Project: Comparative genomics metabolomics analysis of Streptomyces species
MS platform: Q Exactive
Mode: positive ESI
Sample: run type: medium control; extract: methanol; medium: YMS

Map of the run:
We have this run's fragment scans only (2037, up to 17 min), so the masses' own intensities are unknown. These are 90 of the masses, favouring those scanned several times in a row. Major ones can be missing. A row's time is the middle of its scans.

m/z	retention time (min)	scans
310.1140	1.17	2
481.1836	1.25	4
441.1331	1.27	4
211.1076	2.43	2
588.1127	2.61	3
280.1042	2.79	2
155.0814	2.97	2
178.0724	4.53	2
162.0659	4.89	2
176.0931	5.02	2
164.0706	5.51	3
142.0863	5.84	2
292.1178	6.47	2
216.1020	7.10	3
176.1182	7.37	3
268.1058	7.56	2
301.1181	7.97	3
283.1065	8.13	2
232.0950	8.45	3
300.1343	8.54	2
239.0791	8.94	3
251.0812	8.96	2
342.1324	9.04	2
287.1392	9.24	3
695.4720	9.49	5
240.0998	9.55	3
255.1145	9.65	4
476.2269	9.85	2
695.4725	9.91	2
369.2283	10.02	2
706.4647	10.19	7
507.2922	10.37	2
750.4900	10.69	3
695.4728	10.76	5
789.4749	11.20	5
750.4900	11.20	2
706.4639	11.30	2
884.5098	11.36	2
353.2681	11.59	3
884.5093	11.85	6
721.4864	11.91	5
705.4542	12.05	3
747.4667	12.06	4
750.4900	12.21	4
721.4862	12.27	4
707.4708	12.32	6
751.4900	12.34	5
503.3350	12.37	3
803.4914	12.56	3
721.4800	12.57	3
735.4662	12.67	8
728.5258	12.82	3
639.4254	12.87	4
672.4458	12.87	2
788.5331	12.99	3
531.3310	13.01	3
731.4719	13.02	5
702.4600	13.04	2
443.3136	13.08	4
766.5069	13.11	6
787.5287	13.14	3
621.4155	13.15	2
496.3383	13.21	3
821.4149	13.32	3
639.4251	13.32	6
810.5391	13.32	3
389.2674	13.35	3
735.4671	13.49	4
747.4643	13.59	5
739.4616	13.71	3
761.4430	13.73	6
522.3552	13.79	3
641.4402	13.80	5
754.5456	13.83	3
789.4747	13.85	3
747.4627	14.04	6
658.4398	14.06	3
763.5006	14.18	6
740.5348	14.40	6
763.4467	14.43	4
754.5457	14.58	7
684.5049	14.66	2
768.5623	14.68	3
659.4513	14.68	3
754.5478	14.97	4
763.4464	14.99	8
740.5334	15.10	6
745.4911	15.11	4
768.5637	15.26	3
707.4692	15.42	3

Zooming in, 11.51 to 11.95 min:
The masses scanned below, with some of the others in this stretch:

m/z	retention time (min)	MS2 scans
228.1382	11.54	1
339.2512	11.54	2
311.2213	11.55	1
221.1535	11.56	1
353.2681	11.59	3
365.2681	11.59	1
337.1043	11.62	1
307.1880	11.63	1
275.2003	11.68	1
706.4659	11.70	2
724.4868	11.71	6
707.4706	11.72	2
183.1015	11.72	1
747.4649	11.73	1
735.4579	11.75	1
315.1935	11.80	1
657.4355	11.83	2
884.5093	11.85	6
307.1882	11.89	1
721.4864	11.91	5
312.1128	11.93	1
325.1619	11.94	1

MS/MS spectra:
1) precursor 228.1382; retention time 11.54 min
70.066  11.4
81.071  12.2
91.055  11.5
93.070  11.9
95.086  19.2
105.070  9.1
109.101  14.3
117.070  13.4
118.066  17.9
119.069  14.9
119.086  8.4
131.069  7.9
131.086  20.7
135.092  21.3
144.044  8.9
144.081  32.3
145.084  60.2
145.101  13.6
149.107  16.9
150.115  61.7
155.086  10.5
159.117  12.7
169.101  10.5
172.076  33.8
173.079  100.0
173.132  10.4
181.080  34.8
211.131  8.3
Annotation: Best ion formula, uncertain: C15H18NO+. This spectrum alone may not be enough to confirm it. Much of the strong signal is not assigned to this ion.

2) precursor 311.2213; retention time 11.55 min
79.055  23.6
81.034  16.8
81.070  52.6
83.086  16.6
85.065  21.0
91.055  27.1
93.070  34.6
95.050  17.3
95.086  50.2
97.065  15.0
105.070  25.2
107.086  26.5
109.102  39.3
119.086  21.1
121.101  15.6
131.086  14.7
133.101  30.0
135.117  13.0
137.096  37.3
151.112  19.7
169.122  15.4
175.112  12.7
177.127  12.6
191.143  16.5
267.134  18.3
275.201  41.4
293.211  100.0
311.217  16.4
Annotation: Ion formula C18H31O4+; adduct and structure open.
Peaks: 79.055 = C6H7+; 81.034 = C5H5O+; 81.070 = C6H9+; 83.086 = C6H11+; 85.065 = C5H9O+; 91.055 = C7H7+; 93.070 = C7H9+; 95.050 = C6H7O+; 95.086 = C7H11+; 97.065 = C6H9O+; 105.070 = C8H9+; 107.086 = C8H11+; 109.102 = C8H13+; 119.086 = C9H11+ loss of C9H20O4; 121.101 = C9H13+ loss of C9H18O4; 131.086 = C10H11+; 133.101 = C10H13+ loss of C8H18O4; 135.117 = C10H15+ loss of C8H16O4; 137.096 = C9H13O+ loss of C9H18O3; 151.112 = C10H15O+ loss of C8H16O3; 169.122 = C10H17O2+ loss of C8H14O2; 177.127 = C12H17O+ loss of C6H14O3; 191.143 = C13H19O+ loss of C5H12O3; 275.201 = C18H27O2+ loss of 2 H2O; 293.211 = C18H29O3+ loss of H2O

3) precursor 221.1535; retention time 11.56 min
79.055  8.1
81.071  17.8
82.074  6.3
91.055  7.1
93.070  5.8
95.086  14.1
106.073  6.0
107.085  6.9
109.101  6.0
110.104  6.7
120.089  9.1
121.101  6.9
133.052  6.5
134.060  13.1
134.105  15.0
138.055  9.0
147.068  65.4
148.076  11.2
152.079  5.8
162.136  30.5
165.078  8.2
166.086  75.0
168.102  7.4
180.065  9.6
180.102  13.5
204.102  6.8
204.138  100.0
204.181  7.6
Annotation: Best ion formula, uncertain: C14H21O2+. This spectrum alone may not be enough to confirm it. Much of the strong signal is not assigned to this ion.

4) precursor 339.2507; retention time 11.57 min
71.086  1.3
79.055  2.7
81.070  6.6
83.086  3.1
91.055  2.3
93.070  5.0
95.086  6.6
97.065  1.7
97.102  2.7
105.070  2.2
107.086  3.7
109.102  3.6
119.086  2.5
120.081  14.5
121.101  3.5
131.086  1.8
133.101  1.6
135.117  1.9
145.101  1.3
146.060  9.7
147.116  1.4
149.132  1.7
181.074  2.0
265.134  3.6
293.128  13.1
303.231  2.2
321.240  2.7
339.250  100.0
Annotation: Mass differences fit H2O to 321.240, 2 H2O to 303.231. By mass alone: 135.117 C10H15+, 133.101 C10H13+, 131.086 C10H11+, 121.101 C9H13+, 120.081 C8H10N+, 119.086 C9H11+, 109.102 C8H13+, 107.086 C8H11+, 105.070 C8H9+, 97.102 C7H13+, 97.065 C6H9O+, 95.086 C7H11+, 93.070 C7H9+, 91.055 C7H7+, 83.086 C6H11+, 81.070 C6H9+, 79.055 C6H7+, 71.086 C5H11+.

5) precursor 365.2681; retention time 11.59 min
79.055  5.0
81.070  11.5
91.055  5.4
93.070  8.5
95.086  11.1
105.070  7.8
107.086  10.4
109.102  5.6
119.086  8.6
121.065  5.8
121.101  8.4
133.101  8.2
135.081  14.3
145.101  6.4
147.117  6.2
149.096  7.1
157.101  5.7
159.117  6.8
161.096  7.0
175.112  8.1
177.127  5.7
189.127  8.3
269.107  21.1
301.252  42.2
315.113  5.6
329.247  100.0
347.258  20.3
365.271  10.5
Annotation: Ion formula C22H37O4+; adduct and structure open.
Peaks: 79.055 = C6H7+; 81.070 = C6H9+; 91.055 = C7H7+; 93.070 = C7H9+; 95.086 = C7H11+; 105.070 = C8H9+; 107.086 = C8H11+; 109.102 = C8H13+; 119.086 = C9H11+; 121.065 = C8H9O+; 121.101 = C9H13+; 133.101 = C10H13+; 135.081 = C9H11O+; 145.101 = C11H13+; 147.117 = C11H15+; 149.096 = C10H13O+; 157.101 = C12H13+; 159.117 = C12H15+; 161.096 = C11H13O+; 175.112 = C12H15O+ loss of C10H22O3; 177.127 = C12H17O+ loss of C10H20O3; 189.127 = C13H17O+ loss of C9H20O3; 301.252 = C21H33O+ loss of CH2O2 + H2O; 329.247 = C22H33O2+ loss of 2 H2O; 347.258 = C22H35O3+ loss of H2O; 365.271 = C22H37O4+ precursor

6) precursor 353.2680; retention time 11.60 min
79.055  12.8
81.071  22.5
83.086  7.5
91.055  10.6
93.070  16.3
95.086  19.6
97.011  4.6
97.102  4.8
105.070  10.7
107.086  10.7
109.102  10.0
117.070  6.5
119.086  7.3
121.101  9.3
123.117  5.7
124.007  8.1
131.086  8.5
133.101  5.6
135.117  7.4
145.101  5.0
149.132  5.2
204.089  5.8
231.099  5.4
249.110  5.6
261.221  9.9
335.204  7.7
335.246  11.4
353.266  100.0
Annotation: C21H36O4, [M+H]+: MG 18:3 or an isomer (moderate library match). The chain is known only by its carbons and double bonds.
Peaks: 79.055 = C6H7+; 81.071 = C6H9+; 83.086 = C6H11+; 91.055 = C7H7+; 93.070 = C7H9+; 95.086 = C7H11+; 97.102 = C7H13+; 105.070 = C8H9+; 107.086 = C8H11+; 109.102 = C8H13+; 117.070 = C9H9+; 119.086 = C9H11+; 121.101 = C9H13+; 123.117 = C9H15+; 131.086 = C10H11+; 133.101 = C10H13+; 135.117 = C10H15+; 145.101 = C11H13+; 149.132 = C11H17+; 261.221 = C18H29O+ loss of C3H8O3; 353.266 = C21H37O4+ precursor

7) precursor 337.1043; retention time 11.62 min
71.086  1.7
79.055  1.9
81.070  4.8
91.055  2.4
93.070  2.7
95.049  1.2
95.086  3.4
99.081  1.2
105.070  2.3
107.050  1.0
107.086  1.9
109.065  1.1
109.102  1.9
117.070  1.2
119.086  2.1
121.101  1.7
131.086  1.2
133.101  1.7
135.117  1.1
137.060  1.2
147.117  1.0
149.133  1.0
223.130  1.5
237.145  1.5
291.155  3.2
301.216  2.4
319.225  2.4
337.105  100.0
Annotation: Best ion formula, uncertain: C18H18NaO5+.
Peaks: 71.086 = C5H11+; 79.055 = C6H7+; 81.070 = C6H9+; 91.055 = C7H7+; 93.070 = C7H9+; 95.049 = C6H7O+; 95.086 = C7H11+; 99.081 = C6H11O+; 105.070 = C8H9+; 107.050 = C7H7O+; 107.086 = C8H11+; 109.065 = C7H9O+; 109.102 = C8H13+; 117.070 = C9H9+; 119.086 = C9H11+; 121.101 = C9H13+; 131.086 = C10H11+; 133.101 = C10H13+; 135.117 = C10H15+; 137.060 = C8H9O2+; 147.117 = C11H15+ loss of C7H3NaO5; 337.105 = C18H18NaO5+ precursor

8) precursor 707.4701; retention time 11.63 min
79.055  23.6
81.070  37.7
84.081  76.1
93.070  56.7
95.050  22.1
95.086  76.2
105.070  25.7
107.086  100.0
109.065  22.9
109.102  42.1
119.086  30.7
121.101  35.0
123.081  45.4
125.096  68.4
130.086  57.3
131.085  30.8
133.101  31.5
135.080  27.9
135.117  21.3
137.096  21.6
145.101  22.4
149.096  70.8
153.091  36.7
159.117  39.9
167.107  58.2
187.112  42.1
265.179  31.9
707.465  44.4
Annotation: By mass alone: 149.096 C10H13O+, 145.101 C11H13+, 137.096 C9H13O+, 135.117 C10H15+, 135.080 C9H11O+, 133.101 C10H13+, 130.086 C6H12NO2+, 125.096 C8H13O+, 123.081 C8H11O+, 121.101 C9H13+, 119.086 C9H11+, 109.102 C8H13+, 109.065 C7H9O+, 107.086 C8H11+, 105.070 C8H9+, 95.086 C7H11+, 95.050 C6H7O+, 93.070 C7H9+, 84.081 C5H10N+, 81.070 C6H9+, 79.055 C6H7+.

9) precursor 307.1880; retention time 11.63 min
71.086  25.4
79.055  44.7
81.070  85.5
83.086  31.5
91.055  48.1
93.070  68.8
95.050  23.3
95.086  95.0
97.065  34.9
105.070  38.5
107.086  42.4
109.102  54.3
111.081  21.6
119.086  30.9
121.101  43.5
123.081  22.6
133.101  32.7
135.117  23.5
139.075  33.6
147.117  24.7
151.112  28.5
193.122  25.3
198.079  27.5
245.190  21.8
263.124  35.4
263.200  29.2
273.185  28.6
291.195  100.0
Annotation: Likely formula C16H28O4 ([M+Na]+, ion C16H28NaO4+). A better scan would help confirm this.
Peaks: 71.086 = C5H11+; 79.055 = C6H7+; 81.070 = C6H9+; 83.086 = C6H11+; 91.055 = C7H7+; 93.070 = C7H9+; 95.050 = C6H7O+; 95.086 = C7H11+; 97.065 = C6H9O+; 105.070 = C8H9+; 107.086 = C8H11+; 109.102 = C8H13+ loss of C8H15NaO4; 111.081 = C7H11O+ loss of C9H17NaO3; 119.086 = C9H11+; 121.101 = C9H13+ loss of C7H15NaO4; 123.081 = C8H11O+ loss of C8H17NaO3; 133.101 = C10H13+; 135.117 = C10H15+ loss of C6H13NaO4; 139.075 = C8H11O2+ loss of C8H17NaO2; 147.117 = C11H15+; 151.112 = C10H15O+ loss of C6H13NaO3; 193.122 = C12H17O2+

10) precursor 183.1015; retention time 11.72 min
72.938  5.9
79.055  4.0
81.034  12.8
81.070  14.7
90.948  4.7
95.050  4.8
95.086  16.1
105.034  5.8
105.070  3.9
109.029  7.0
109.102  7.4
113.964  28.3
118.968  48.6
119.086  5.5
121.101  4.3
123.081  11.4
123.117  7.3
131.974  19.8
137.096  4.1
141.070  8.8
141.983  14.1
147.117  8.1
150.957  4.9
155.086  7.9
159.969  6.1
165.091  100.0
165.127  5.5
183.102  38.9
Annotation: Likely formula C10H14O3 ([M+H]+, ion C10H15O3+).
Peaks: 81.034 = C5H5O+ loss of C5H10O2; 81.070 = C6H9+ loss of C4H6O3; 95.050 = C6H7O+ loss of C4H8O2; 95.086 = C7H11+ loss of C3H4O3; 105.034 = C7H5O+; 109.029 = C6H5O2+ loss of C4H10O; 109.102 = C8H13+ loss of C2H2O3; 119.086 = C9H11+ loss of CH2O2 + H2O; 121.101 = C9H13+ loss of CH2O3; 123.081 = C8H11O+ loss of C2H4O2; 137.096 = C9H13O+ loss of CH2O2; 165.091 = C10H13O2+ loss of H2O; 183.102 = C10H15O3+ precursor

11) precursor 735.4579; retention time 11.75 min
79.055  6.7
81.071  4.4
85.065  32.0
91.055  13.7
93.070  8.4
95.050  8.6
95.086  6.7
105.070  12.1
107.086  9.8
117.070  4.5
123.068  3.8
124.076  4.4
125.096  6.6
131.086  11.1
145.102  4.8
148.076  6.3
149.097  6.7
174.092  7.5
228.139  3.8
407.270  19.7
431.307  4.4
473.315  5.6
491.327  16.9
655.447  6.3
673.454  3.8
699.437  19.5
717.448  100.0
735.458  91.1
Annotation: Ranked ion formulas (unconfirmed): C43H63N2O8+, score 0.68. The first would be C43H62N2O8 as [M+H]+. Under C43H63N2O8+: peaks explained: 717.448 C43H61N2O7+, 699.437 C43H59N2O6+, 655.447 C42H59N2O4+, 491.327 C31H43N2O3+, 431.307 C29H39N2O+, 407.270 C26H35N2O2+, 174.092 C11H12NO+, 149.097 C10H13O+, 148.076 C9H10NO+, 145.102 C11H13+, 131.086 C10H11+, 125.096 C8H13O+, 124.076 C7H10NO+, 117.070 C9H9+, 107.086 C8H11+, 105.070 C8H9+, 95.086 C7H11+, 95.050 C6H7O+, 93.070 C7H9+, 91.055 C7H7+, 85.065 C5H9O+, 81.071 C6H9+, 79.055 C6H7+. Mass differences fit H2O to 717.448, 2 H2O to 699.437.

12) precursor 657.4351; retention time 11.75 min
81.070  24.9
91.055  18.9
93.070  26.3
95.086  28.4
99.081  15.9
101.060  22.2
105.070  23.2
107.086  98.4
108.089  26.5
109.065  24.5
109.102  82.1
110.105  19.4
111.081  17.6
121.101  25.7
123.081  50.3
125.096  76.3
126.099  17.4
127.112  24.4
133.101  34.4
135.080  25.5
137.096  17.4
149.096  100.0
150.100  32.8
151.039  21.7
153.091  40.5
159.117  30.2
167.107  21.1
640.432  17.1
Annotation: [M+H]+ of C39H60O8; a weak lead is C=CC=CCCC1OC2CCC3(C)OC4C(O)CC5(C)OC(CCC=C(C)C(C)=CC=O)C(C)CC5OC4CC3OC2CCC1(C)O or something close to it.
Peaks: 81.070 = C6H9+; 91.055 = C7H7+; 93.070 = C7H9+; 95.086 = C7H11+; 99.081 = C6H11O+; 101.060 = C5H9O2+; 105.070 = C8H9+; 107.086 = C8H11+; 109.065 = C7H9O+; 109.102 = C8H13+; 111.081 = C7H11O+; 121.101 = C9H13+; 123.081 = C8H11O+; 125.096 = C8H13O+; 127.112 = C8H15O+; 133.101 = C10H13+; 135.080 = C9H11O+; 137.096 = C9H13O+; 149.096 = C10H13O+; 151.039 = C8H7O3+; 153.091 = C9H13O2+; 159.117 = C12H15+; 167.107 = C10H15O2+
Possible structures for C39H60O8 [M+H]+ (probability): C=CC=CCCC1OC2CCC3(C)OC4C(O)CC5(C)OC(CCC=C(C)C(C)=CC=O)C(C)CC5OC4CC3OC2CCC1(C)O 17%; C=CC=CCCC1CC(C)(O)CC2OC3CC4OC5CC(C)C(CCC=C(C)C(C)=CC=O)OC5(C)CC(O)C4OC3(C)CCC2O1 10%; other 73%

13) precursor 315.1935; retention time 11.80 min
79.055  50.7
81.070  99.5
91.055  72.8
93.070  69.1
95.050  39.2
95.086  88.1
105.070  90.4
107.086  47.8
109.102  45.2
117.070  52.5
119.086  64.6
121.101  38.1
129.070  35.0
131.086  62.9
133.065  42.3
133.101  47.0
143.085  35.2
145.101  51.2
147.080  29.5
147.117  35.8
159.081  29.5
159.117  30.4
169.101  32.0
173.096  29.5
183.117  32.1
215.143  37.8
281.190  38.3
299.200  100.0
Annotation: By mass alone: 169.101 C13H13+, 159.117 C12H15+, 147.117 C11H15+, 147.080 C10H11O+, 145.101 C11H13+, 143.085 C11H11+, 133.101 C10H13+, 131.086 C10H11+, 129.070 C10H9+, 121.101 C9H13+, 119.086 C9H11+, 117.070 C9H9+, 109.102 C8H13+, 107.086 C8H11+, 105.070 C8H9+, 95.086 C7H11+, 95.050 C6H7O+, 93.070 C7H9+, 91.055 C7H7+, 81.070 C6H9+, 79.055 C6H7+.

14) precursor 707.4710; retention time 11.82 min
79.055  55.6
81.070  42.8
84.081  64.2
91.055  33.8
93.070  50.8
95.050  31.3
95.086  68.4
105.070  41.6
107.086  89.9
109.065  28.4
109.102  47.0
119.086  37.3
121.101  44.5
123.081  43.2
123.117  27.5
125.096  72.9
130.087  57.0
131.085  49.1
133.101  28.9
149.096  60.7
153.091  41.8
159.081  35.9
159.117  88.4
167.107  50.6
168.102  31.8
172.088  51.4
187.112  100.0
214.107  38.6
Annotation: By mass alone: 159.117 C12H15+, 149.096 C10H13O+, 133.101 C10H13+, 131.085 C10H11+, 130.087 C6H12NO2+, 125.096 C8H13O+, 123.117 C9H15+, 123.081 C8H11O+, 121.101 C9H13+, 119.086 C9H11+, 109.102 C8H13+, 109.065 C7H9O+, 107.086 C8H11+, 105.070 C8H9+, 95.086 C7H11+, 95.050 C6H7O+, 93.070 C7H9+, 91.055 C7H7+, 84.081 C5H10N+, 81.070 C6H9+, 79.055 C6H7+.

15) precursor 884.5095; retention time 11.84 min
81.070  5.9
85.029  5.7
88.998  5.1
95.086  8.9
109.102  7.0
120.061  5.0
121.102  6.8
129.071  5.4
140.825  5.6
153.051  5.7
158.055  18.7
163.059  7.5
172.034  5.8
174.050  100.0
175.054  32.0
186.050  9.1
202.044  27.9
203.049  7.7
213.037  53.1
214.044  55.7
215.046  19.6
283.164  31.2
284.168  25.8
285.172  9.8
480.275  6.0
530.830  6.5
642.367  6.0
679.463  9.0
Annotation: By mass alone: 121.102 C9H13+, 109.102 C8H13+, 95.086 C7H11+, 85.029 C4H5O2+, 81.070 C6H9+.

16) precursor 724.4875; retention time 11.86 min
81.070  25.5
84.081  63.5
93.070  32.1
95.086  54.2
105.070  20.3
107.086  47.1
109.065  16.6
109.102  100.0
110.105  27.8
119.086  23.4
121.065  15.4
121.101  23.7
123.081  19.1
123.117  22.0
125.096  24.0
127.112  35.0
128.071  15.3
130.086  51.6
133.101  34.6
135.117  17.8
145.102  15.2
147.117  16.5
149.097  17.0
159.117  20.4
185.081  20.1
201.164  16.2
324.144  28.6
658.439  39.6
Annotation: Best ion formula, uncertain: C38H72NNaO8P+.
Peaks: 81.070 = C6H9+; 84.081 = C5H10N+; 93.070 = C7H9+; 95.086 = C7H11+; 105.070 = C8H9+; 107.086 = C8H11+; 109.065 = C7H9O+; 109.102 = C8H13+; 119.086 = C9H11+; 121.065 = C8H9O+; 121.101 = C9H13+; 123.081 = C8H11O+; 123.117 = C9H15+; 125.096 = C8H13O+; 127.112 = C8H15O+; 128.071 = C6H10NO2+; 130.086 = C6H12NO2+; 133.101 = C10H13+; 135.117 = C10H15+; 145.102 = C11H13+; 147.117 = C11H15+; 149.097 = C10H13O+; 159.117 = C12H15+; 185.081 = C9H13O4+; 201.164 = C15H21+

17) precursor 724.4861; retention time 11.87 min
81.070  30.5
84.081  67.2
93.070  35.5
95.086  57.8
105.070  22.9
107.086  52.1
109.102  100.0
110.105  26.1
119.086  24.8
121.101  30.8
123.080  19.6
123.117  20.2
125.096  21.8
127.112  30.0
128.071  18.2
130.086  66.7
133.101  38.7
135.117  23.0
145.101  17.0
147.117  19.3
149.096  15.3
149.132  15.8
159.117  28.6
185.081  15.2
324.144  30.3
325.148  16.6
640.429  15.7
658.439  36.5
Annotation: By mass alone: 159.117 C12H15+, 149.132 C11H17+, 149.096 C10H13O+, 147.117 C11H15+, 145.101 C11H13+, 135.117 C10H15+, 133.101 C10H13+, 130.086 C6H12NO2+, 128.071 C6H10NO2+, 127.112 C8H15O+, 125.096 C8H13O+, 123.117 C9H15+, 123.080 C8H11O+, 121.101 C9H13+, 119.086 C9H11+, 109.102 C8H13+, 107.086 C8H11+, 105.070 C8H9+, 95.086 C7H11+, 93.070 C7H9+, 84.081 C5H10N+, 81.070 C6H9+.

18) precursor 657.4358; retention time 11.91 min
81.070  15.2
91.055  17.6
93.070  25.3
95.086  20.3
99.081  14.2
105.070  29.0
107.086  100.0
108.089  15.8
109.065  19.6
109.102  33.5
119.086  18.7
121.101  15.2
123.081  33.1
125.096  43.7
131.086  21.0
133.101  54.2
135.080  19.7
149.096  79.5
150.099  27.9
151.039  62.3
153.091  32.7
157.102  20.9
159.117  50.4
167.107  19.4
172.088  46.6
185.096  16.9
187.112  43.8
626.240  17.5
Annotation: Likely formula C39H60O8 ([M+H]+, ion C39H61O8+).
Peaks: 81.070 = C6H9+; 91.055 = C7H7+; 93.070 = C7H9+; 95.086 = C7H11+; 99.081 = C6H11O+; 105.070 = C8H9+; 107.086 = C8H11+; 109.065 = C7H9O+; 109.102 = C8H13+; 119.086 = C9H11+; 121.101 = C9H13+; 123.081 = C8H11O+; 125.096 = C8H13O+; 131.086 = C10H11+; 133.101 = C10H13+; 135.080 = C9H11O+; 149.096 = C10H13O+; 151.039 = C8H7O3+; 153.091 = C9H13O2+; 157.102 = C12H13+; 159.117 = C12H15+; 167.107 = C10H15O2+; 172.088 = C12H12O+•; 185.096 = C13H13O+; 187.112 = C13H15O+
Possible structures for C39H60O8 [M+H]+ (probability): C=CC=CCCC1OC2CCC3(C)OC4C(O)CC5(C)OC(CCC=C(C)C(C)=CC=O)C(C)CC5OC4CC3OC2CCC1(C)O 16%; C=CC=CCCC1CC(C)(O)CC2OC3CC4OC5CC(C)C(CCC=C(C)C(C)=CC=O)OC5(C)CC(O)C4OC3(C)CCC2O1 10%; other 74%

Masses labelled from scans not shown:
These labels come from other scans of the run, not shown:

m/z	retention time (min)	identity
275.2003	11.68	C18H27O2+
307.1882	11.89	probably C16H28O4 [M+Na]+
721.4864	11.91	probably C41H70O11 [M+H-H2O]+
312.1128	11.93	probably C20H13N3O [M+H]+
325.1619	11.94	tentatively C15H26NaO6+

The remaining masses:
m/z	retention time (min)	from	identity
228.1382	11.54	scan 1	tentatively C15H18NO+ (the spectrum may be mixed)
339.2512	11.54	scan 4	unlabelled
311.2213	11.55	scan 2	C18H31O4+
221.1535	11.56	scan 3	tentatively C14H21O2+ (the spectrum may be mixed)
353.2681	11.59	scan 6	tentatively MG 18:3 or an isomer, C21H36O4 [M+H]+
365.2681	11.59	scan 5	C22H37O4+
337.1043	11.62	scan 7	tentatively C18H18NaO5+
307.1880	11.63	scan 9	probably C16H28O4 [M+Na]+
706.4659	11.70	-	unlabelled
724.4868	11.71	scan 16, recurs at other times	tentatively C38H72NNaO8P+ (perhaps background, or a peak's tail)
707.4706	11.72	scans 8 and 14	unlabelled
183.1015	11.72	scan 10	probably C10H14O3 [M+H]+
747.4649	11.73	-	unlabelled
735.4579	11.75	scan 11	unlabelled
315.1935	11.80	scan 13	unlabelled
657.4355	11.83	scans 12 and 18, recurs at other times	tentatively C=CC=CCCC1OC2CCC3(C)OC4C(O)CC5(C)OC(CCC=C(C)C(C)=CC=O)C(C)CC5OC4CC3OC2CCC1(C)O or an isomer, C39H60O8 [M+H]+ (perhaps background, or a peak's tail)
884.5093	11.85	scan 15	unlabelled